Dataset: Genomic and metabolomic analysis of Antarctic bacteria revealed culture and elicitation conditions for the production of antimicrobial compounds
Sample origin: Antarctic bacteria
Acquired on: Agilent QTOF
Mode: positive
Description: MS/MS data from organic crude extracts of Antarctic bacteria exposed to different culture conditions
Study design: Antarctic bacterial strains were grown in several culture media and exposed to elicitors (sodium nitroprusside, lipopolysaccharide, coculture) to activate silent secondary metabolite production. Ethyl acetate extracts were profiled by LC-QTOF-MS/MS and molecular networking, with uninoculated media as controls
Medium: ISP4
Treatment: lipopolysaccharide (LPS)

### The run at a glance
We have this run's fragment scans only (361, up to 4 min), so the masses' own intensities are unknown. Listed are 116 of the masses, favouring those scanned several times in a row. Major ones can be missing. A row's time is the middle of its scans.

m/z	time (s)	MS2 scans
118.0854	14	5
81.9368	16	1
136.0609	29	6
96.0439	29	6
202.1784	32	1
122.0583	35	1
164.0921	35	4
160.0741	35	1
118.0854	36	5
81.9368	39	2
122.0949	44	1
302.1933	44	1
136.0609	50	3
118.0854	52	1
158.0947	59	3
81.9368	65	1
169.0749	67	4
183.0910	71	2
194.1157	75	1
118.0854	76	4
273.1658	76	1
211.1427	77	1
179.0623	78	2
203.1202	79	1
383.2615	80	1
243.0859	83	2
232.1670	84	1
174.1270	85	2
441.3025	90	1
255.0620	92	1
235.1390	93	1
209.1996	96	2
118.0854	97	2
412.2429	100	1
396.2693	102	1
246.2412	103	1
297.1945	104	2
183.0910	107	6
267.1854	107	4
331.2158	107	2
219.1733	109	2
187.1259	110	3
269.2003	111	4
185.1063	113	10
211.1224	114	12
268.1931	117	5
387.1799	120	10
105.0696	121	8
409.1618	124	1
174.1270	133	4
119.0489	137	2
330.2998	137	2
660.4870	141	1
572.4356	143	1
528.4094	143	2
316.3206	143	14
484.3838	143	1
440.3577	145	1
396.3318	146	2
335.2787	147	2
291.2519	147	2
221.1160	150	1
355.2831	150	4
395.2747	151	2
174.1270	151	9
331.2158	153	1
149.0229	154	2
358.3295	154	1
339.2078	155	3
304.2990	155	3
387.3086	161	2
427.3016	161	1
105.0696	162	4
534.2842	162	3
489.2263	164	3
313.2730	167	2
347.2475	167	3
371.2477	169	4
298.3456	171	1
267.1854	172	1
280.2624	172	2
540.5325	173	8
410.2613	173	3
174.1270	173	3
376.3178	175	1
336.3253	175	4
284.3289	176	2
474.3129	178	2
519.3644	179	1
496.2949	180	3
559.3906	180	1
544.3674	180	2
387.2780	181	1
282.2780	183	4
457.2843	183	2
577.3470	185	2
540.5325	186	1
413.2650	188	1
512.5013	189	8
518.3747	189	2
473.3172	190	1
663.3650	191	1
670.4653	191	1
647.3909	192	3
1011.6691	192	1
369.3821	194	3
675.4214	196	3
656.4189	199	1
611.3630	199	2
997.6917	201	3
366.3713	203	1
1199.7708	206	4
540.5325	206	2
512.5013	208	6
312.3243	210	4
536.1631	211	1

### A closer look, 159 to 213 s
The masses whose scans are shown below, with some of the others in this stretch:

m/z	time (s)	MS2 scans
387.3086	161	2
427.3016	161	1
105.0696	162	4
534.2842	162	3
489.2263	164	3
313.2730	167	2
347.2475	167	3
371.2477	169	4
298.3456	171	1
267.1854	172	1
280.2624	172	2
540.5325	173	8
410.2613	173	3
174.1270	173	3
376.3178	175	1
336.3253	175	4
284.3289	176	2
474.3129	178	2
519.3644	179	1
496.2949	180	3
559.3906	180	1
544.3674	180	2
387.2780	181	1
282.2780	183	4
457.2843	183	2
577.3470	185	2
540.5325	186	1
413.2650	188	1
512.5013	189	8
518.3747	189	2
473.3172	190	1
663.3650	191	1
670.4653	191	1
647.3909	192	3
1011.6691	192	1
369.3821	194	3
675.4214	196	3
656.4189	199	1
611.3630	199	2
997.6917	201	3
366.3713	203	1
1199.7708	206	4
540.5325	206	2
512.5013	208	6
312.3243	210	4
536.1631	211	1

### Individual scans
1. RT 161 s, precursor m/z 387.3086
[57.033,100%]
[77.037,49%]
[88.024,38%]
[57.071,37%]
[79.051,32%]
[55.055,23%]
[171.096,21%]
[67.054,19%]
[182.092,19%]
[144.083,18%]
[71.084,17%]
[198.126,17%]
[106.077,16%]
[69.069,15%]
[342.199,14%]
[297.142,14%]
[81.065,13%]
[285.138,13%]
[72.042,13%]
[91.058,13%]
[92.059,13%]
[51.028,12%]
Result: Likely formula C22H42O5 ([M+H]+, ion C22H43O5+). A better scan would help confirm this. (p = 0.89).
Peak assignments:
- m/z 77.037 C6H5+
- m/z 71.084 C5H11+
- m/z 69.069 C5H9+
- m/z 67.054 C5H7+
- m/z 57.071 C4H9+
- m/z 57.033 C3H5O+
- m/z 55.055 C4H7+

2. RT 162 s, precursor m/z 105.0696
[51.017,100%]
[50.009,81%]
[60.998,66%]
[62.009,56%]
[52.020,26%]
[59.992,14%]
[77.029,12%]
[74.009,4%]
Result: Ion formula C8H9+; adduct and structure open. Some main peaks are unassigned, so the spectrum may be mixed.

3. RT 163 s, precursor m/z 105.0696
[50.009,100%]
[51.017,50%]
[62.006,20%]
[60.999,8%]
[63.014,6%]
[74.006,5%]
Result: Ion formula C8H9+; adduct and structure open. Some main peaks are unassigned, so the spectrum may be mixed.

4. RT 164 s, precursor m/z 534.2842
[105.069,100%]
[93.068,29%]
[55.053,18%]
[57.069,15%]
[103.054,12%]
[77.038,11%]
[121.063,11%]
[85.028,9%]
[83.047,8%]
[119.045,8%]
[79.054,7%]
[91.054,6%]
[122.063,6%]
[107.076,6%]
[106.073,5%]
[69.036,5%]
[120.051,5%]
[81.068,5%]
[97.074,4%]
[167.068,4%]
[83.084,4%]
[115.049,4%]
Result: Fragments with one fitting formula: 91.054 C7H7+, 85.028 C4H5O2+, 79.054 C6H7+, 57.069 C4H9+, 55.053 C4H7+.

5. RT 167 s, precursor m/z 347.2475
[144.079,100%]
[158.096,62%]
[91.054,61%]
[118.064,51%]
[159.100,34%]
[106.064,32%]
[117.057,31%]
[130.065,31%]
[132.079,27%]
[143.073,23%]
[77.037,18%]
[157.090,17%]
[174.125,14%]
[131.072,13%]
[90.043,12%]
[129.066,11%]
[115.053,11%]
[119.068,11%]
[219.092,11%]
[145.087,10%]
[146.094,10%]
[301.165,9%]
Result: Tentative composition C24H31N2+. (p = 0.57).
Peak assignments:
- m/z 219.092 C15H11N2+
- m/z 158.096 C11H12N+
- m/z 144.079 C10H10N+
- m/z 130.065 C9H8N+
- m/z 118.064 C8H8N+
- m/z 115.053 C9H7+
- m/z 106.064 C7H8N+
- m/z 91.054 C7H7+
- m/z 77.037 C6H5+
Possible structures for C24H30N2 [M+H]+ (probability):
- CC1=CC(C)(C)Nc2ccc(C3(C)CC(C)(C)Nc4ccccc43)cc21, p=0.16
- other, p=0.84

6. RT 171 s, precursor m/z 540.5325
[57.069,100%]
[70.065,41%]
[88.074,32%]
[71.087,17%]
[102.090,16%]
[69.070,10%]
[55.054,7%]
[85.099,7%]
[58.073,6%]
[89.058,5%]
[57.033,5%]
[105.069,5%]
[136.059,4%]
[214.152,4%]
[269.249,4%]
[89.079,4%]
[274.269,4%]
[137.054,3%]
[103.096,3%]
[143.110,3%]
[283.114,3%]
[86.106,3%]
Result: Formula candidates: C34H70NO3+ 0.82. Top candidate: [M+H]+ of C34H69NO3. Assuming C34H70NO3+: peaks explained: 269.249 C17H33O2+, 105.069 C8H9+, 102.090 C5H12NO+, 88.074 C4H10NO+, 85.099 C6H13+, 71.087 C5H11+, 70.065 C4H8N+, 69.070 C5H9+, 57.069 C4H9+, 57.033 C3H5O+, 55.054 C4H7+.

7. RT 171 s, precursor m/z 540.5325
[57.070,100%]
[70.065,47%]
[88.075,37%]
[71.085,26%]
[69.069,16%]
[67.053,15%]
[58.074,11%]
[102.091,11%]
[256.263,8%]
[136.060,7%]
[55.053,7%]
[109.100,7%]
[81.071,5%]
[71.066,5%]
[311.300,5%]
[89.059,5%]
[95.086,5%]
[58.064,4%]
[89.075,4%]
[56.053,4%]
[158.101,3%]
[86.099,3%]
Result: Formula candidates: C34H70NO3+ 0.79. Top candidate: [M+H]+ of C34H69NO3. Assuming C34H70NO3+: assigned ions: 256.263 C16H34NO+, 109.100 C8H13+, 102.091 C5H12NO+, 95.086 C7H11+, 88.075 C4H10NO+, 81.071 C6H9+, 71.085 C5H11+, 70.065 C4H8N+, 69.069 C5H9+, 67.053 C5H7+, 58.064 C3H8N+, 57.070 C4H9+, 55.053 C4H7+.

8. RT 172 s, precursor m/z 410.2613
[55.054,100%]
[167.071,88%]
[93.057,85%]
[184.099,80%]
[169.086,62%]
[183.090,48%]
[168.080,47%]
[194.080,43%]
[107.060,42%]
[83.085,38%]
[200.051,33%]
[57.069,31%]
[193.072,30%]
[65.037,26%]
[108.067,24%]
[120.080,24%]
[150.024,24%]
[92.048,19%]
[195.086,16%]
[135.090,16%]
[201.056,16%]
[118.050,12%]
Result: Tentative composition C25H36N3S+. (p = 0.78).
Peak assignments:
- m/z 183.090 C12H11N2+
- m/z 168.080 C12H10N+
- m/z 135.090 C8H11N2+
- m/z 120.080 C8H10N+
- m/z 107.060 C6H7N2+
- m/z 92.048 C6H6N+
- m/z 83.085 C6H11+
- m/z 65.037 C5H5+
- m/z 57.069 C4H9+
- m/z 55.054 C4H7+

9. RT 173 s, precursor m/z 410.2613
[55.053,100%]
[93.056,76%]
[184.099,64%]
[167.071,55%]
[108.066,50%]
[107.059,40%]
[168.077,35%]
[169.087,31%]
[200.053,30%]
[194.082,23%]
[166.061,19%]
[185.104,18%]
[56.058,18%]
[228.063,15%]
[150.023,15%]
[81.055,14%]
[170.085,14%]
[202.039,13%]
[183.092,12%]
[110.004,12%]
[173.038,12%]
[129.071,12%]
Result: Tentative composition C25H36N3S+. (p = 0.78).
Peak assignments:
- m/z 200.053 C12H10NS+
- m/z 183.092 C12H11N2+
- m/z 129.071 C10H9+
- m/z 110.004 C5H4NS+
- m/z 107.059 C6H7N2+
- m/z 55.053 C4H7+

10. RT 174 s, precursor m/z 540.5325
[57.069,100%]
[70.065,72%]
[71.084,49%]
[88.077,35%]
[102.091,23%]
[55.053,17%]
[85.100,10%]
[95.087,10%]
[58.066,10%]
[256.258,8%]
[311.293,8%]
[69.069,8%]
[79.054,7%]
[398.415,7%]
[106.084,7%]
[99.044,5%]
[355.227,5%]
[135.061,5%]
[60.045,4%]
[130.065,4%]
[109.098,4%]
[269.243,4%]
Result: Formula candidates: C34H70NO3+ 0.77. Top candidate: [M+H]+ of C34H69NO3. Assuming C34H70NO3+: assigned ions: 311.293 C20H39O2+, 106.084 C4H12NO2+, 102.091 C5H12NO+, 99.044 C5H7O2+, 88.077 C4H10NO+, 85.100 C6H13+, 79.054 C6H7+, 71.084 C5H11+, 70.065 C4H8N+, 69.069 C5H9+, 60.045 C2H6NO+, 58.066 C3H8N+, 57.069 C4H9+, 55.053 C4H7+.

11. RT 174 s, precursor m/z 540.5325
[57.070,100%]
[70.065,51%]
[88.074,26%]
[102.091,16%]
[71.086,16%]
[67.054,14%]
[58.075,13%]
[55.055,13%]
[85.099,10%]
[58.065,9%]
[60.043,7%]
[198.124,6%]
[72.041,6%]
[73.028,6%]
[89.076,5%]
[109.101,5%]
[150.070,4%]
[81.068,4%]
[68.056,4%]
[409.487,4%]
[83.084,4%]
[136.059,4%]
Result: Formula candidates: C34H70NO3+ 0.68. Top candidate: [M+H]+ of C34H69NO3. Assuming C34H70NO3+: assigned ions: 109.101 C8H13+, 102.091 C5H12NO+, 88.074 C4H10NO+, 73.028 C3H5O2+, 71.086 C5H11+, 70.065 C4H8N+, 67.054 C5H7+, 60.043 C2H6NO+, 58.065 C3H8N+, 57.070 C4H9+, 55.055 C4H7+.

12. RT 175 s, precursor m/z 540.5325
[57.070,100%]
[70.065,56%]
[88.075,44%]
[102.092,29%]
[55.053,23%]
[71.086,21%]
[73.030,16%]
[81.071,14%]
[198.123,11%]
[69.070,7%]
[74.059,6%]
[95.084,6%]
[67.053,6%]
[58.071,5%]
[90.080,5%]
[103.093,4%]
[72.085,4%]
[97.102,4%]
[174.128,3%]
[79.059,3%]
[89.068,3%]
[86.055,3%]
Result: Formula candidates: C34H70NO3+ 0.77. Top candidate: [M+H]+ of C34H69NO3. Assuming C34H70NO3+: fragment formulas: 102.092 C5H12NO+, 95.084 C7H11+, 88.075 C4H10NO+, 81.071 C6H9+, 74.059 C3H8NO+, 73.030 C3H5O2+, 71.086 C5H11+, 70.065 C4H8N+, 69.070 C5H9+, 67.053 C5H7+, 57.070 C4H9+, 55.053 C4H7+.

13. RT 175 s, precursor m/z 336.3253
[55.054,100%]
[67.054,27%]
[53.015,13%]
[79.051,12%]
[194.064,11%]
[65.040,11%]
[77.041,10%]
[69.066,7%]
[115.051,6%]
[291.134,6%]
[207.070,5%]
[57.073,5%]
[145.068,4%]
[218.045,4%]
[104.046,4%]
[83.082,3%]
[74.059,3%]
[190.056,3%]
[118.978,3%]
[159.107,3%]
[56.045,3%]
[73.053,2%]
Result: Fragments with one fitting formula: 55.054 C4H7+. Formula candidates: C22H42NO+ 0.09.

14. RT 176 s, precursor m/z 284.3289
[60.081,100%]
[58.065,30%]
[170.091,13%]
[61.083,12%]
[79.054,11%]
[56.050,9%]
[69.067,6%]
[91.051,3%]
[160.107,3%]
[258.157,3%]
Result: [M]+ of C19H42N; probably cetrimonium, CCCCCCCCCCCCCCCC[N+](C)(C)C or a near isomer. (p = 0.84). Likely class: Organonitrogen compounds.
Peak assignments:
- m/z 60.081 C3H10N+
- m/z 58.065 C3H8N+

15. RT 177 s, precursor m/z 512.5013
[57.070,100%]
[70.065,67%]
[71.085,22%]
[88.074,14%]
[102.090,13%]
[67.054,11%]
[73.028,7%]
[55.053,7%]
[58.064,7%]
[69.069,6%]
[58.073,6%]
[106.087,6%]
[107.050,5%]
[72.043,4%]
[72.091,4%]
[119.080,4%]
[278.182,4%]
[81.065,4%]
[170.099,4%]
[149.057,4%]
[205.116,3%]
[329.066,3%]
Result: Formula candidates: C32H66NO3+ 0.81. Assuming C32H66NO3+: fragments: 107.050 C7H7O+, 106.087 C4H12NO2+, 102.090 C5H12NO+, 88.074 C4H10NO+, 73.028 C3H5O2+, 72.043 C3H6NO+, 71.085 C5H11+, 70.065 C4H8N+, 69.069 C5H9+, 67.054 C5H7+, 58.064 C3H8N+, 57.070 C4H9+, 55.053 C4H7+.

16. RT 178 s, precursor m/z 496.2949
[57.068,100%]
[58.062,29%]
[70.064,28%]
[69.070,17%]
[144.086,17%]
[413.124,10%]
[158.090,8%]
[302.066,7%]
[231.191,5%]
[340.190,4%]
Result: Tentative composition C28H44NNaO3P+. Another ion of the same compound would help confirm this. (p = 0.78).
Peak assignments:
- m/z 70.064 C4H8N+
- m/z 69.070 C5H9+
- m/z 57.068 C4H9+

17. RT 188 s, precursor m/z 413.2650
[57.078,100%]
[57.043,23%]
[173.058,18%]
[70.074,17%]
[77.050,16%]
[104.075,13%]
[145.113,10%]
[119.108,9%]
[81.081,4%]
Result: Tentative composition C24H38NaO4+. A better scan would help confirm this. Some main peaks are unassigned, so the spectrum may be mixed.

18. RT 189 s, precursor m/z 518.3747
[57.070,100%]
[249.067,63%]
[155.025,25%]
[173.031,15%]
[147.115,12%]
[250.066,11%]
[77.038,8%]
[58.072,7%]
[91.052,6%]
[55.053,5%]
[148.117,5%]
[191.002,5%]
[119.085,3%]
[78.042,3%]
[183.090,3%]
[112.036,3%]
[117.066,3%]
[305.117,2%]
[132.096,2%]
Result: Likely formula C31H49O3P ([M+NH4]+, ion C31H53NO3P+). (p = 0.85). Likely class: Benzene and substituted derivatives.
Peak assignments:
- m/z 77.038 C6H5+
- m/z 57.070 C4H9+
- m/z 55.053 C4H7+

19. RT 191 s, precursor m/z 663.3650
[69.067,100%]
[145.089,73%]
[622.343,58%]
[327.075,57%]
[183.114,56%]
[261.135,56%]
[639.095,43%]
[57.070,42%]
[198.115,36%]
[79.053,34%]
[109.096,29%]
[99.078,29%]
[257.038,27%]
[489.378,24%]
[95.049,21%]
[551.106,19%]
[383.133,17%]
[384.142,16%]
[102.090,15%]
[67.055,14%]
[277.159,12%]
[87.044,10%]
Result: Fragments with one fitting formula: 87.044 C4H7O2+, 67.055 C5H7+, 57.070 C4H9+.

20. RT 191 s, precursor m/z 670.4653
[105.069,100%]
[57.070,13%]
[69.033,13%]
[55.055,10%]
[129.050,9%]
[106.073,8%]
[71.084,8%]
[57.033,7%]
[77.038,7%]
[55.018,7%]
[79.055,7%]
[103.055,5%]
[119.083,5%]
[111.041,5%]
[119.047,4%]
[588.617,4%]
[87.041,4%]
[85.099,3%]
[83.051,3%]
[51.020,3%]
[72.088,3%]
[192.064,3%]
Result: Tentative composition C40H64NO7+. (p = 0.54).
Peak assignments:
- m/z 119.047 C8H7O+
- m/z 105.069 C8H9+
- m/z 103.055 C8H7+
- m/z 79.055 C6H7+
- m/z 77.038 C6H5+
- m/z 71.084 C5H11+
- m/z 69.033 C4H5O+
- m/z 57.070 C4H9+
- m/z 57.033 C3H5O+
- m/z 55.055 C4H7+
- m/z 55.018 C3H3O+
Possible structures for C40H60O7 [M+NH4]+ (probability):
- CCCCCCCCCCCCCCCCCC(=O)OCC(O)C1OC(c2ccc(C)cc2)OC2COC(c3ccc(C)cc3)OC21, p=0.38
- other, p=0.62

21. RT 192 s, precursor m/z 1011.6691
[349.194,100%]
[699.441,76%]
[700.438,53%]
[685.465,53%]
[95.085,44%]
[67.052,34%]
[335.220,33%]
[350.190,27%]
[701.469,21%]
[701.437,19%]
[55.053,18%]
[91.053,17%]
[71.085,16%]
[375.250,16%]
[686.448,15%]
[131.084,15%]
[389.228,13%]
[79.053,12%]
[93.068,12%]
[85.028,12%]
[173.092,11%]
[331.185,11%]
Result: Tentative composition C57H96NaO13+.
Peak assignments:
- m/z 701.469 C43H66NaO6+
- m/z 701.437 C35H66NaO12+
- m/z 331.185 C18H28NaO4+
- m/z 173.092 C10H14NaO+
- m/z 95.085 C7H11+
- m/z 85.028 C4H5O2+
- m/z 71.085 C5H11+
- m/z 55.053 C4H7+

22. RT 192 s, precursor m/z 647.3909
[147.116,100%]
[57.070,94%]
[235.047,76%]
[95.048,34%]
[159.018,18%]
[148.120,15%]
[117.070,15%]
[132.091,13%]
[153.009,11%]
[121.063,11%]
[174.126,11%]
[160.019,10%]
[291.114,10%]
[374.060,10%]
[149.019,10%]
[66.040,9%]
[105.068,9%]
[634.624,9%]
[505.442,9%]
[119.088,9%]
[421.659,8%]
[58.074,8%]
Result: Fragments with one fitting formula: 117.070 C9H9+, 57.070 C4H9+.

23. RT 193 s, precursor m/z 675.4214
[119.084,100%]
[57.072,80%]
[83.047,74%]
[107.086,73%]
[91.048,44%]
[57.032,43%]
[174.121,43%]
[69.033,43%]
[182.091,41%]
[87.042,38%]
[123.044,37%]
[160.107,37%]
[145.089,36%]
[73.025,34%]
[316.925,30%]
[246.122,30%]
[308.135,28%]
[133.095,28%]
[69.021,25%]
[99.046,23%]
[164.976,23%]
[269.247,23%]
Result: Fragments with one fitting formula: 107.086 C8H11+, 87.042 C4H7O2+.

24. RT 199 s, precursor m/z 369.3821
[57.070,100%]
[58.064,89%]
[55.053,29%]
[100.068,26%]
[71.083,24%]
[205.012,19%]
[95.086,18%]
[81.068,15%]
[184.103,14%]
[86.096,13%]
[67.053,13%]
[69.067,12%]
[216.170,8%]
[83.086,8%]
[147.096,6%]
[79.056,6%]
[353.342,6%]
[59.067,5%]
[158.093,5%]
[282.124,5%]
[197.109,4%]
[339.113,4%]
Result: Fragments with one fitting formula: 95.086 C7H11+, 86.096 C5H12N+, 83.086 C6H11+, 58.064 C3H8N+, 57.070 C4H9+, 55.053 C4H7+. Formula candidates: C23H49N2O+ 0.39.

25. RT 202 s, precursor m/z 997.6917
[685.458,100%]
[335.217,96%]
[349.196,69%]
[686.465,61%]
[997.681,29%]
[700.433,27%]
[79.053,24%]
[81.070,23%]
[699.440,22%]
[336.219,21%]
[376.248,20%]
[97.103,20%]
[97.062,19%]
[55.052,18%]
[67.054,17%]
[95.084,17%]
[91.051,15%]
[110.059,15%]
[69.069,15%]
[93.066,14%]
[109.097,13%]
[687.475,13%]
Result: Likely formula C57H98O12 ([M+Na]+, ion C57H98NaO12+). (p = 0.91).
Peak assignments:
- m/z 997.681 precursor
- m/z 685.458 C39H66NaO8+
- m/z 335.217 C18H32NaO4+
- m/z 97.062 C4H10NaO+
- m/z 81.070 C6H9+
- m/z 69.069 C5H9+
- m/z 67.054 C5H7+
- m/z 55.052 C4H7+

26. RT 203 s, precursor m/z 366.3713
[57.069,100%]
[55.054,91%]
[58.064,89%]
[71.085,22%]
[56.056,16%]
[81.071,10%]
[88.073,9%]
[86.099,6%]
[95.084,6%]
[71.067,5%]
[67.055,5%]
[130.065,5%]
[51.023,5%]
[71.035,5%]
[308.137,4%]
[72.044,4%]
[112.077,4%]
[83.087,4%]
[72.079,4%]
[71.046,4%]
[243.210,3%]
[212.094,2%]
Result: Tentative composition C24H48NO+. (p = 0.51).
Peak assignments:
- m/z 95.084 C7H11+
- m/z 72.044 C3H6NO+
- m/z 71.085 C5H11+
- m/z 67.055 C5H7+
- m/z 58.064 C3H8N+
- m/z 57.069 C4H9+
- m/z 55.054 C4H7+
- m/z 51.023 C4H3+

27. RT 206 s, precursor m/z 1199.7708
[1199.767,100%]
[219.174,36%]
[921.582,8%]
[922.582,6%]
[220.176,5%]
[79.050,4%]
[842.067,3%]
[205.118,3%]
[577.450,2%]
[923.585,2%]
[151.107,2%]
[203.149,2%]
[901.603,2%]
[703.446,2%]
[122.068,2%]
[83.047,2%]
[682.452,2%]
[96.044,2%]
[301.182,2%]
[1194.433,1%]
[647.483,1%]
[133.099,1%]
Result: Likely Antioxidant 1010, CC(C)(C)c1cc(CCC(=O)OCC(COC(=O)CCc2cc(C(C)(C)C)c(O)c(C(C)(C)C)c2)(COC(=O)CCc2cc(C(C)(C)C)c(O)c(C(C)(C)C)c2)COC(=O)CCc2cc(C(C)(C)C)c(O)c(C(C)(C)C)c2)cc(C(C)(C)C)c1O (C73H108O12, [M+Na]+). (p = 0.86). Likely class: Carboxylic acids and derivatives. A better scan would help confirm this.
Peak assignments:
- m/z 1199.767 precursor
- m/z 219.174 C15H23O+
- m/z 205.118 C11H18NaO2+
- m/z 151.107 C8H16NaO+
- m/z 83.047 C3H8NaO+
Possible structures for C73H108O12 [M+Na]+ (probability):
- Antioxidant 1010, CC(C)(C)c1cc(CCC(=O)OCC(COC(=O)CCc2cc(C(C)(C)C)c(O)c(C(C)(C)C)c2)(COC(=O)CCc2cc(C(C)(C)C)c(O)c(C(C)(C)C)c2)COC(=O)CCc2cc(C(C)(C)C)c(O)c(C(C)(C)C)c2)cc(C(C)(C)C)c1O, p=0.86
- other, p=0.14

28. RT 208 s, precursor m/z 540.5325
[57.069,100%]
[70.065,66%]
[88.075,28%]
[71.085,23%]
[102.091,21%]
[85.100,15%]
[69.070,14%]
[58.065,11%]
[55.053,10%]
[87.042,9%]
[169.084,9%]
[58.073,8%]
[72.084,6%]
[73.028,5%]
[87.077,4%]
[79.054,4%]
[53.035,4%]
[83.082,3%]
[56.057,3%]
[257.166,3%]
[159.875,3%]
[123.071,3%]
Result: Formula candidates: C34H70NO3+ 0.81. Top candidate: [M+H]+ of C34H69NO3. Assuming C34H70NO3+: fragment formulas: 102.091 C5H12NO+, 88.075 C4H10NO+, 87.042 C4H7O2+, 85.100 C6H13+, 79.054 C6H7+, 73.028 C3H5O2+, 71.085 C5H11+, 70.065 C4H8N+, 69.070 C5H9+, 58.065 C3H8N+, 57.069 C4H9+, 55.053 C4H7+.

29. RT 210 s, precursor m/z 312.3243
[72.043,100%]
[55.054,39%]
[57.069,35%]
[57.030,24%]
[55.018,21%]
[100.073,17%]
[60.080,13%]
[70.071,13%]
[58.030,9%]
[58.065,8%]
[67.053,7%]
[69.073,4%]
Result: Likely formula C20H41NO ([M+H]+, ion C20H42NO+). (p = 0.87). Likely class: Fatty Acyls.
Peak assignments:
- m/z 72.043 C3H6NO+
- m/z 67.053 C5H7+
- m/z 60.080 C3H10N+
- m/z 58.065 C3H8N+
- m/z 58.030 C2H4NO+
- m/z 57.069 C4H9+
- m/z 55.054 C4H7+
- m/z 55.018 C3H3O+

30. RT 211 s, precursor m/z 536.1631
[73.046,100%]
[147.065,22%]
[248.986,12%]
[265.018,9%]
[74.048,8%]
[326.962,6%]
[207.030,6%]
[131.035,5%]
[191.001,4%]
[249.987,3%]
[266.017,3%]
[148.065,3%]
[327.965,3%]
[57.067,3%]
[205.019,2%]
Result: Reads as siloxane background ion. (p = 0.95)

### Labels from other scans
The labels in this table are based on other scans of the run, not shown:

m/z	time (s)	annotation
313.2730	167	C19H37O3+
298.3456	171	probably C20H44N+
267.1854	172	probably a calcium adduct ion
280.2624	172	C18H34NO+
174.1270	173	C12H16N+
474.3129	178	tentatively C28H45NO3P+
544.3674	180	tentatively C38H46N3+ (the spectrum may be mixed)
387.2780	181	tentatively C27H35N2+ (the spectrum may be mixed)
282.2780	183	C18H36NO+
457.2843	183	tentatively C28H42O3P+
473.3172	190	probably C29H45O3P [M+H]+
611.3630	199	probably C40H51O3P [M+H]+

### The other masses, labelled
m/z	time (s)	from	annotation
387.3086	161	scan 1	probably C22H42O5 [M+H]+
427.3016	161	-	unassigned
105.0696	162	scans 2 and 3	probably C8H9+ (the spectrum may be mixed)
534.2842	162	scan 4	unassigned
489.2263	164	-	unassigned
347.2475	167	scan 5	tentatively C24H31N2+
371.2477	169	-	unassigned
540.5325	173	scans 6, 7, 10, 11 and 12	unassigned
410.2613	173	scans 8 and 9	tentatively C25H36N3S+
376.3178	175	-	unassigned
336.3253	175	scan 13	unassigned
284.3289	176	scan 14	likely cetrimonium or an isomer, C19H42N [M]+, usually a lab contaminant
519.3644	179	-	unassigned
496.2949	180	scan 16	tentatively C28H44NNaO3P+
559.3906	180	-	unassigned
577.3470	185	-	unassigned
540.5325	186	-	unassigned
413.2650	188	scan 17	tentatively C24H38NaO4+ (the spectrum may be mixed)
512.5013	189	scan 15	unassigned
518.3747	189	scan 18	probably C31H49O3P [M+NH4]+
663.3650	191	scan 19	unassigned
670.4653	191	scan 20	tentatively C40H64NO7+
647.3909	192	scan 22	unassigned
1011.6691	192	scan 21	tentatively C57H96NaO13+
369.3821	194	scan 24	unassigned
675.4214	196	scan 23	unassigned
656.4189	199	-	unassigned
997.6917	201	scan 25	probably C57H98O12 [M+Na]+
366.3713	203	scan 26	tentatively C24H48NO+
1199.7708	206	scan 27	likely Antioxidant 1010, C73H108O12 [M+Na]+, usually a lab contaminant
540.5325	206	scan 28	unassigned
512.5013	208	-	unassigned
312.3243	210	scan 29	probably C20H41NO [M+H]+
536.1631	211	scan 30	probably a siloxane background ion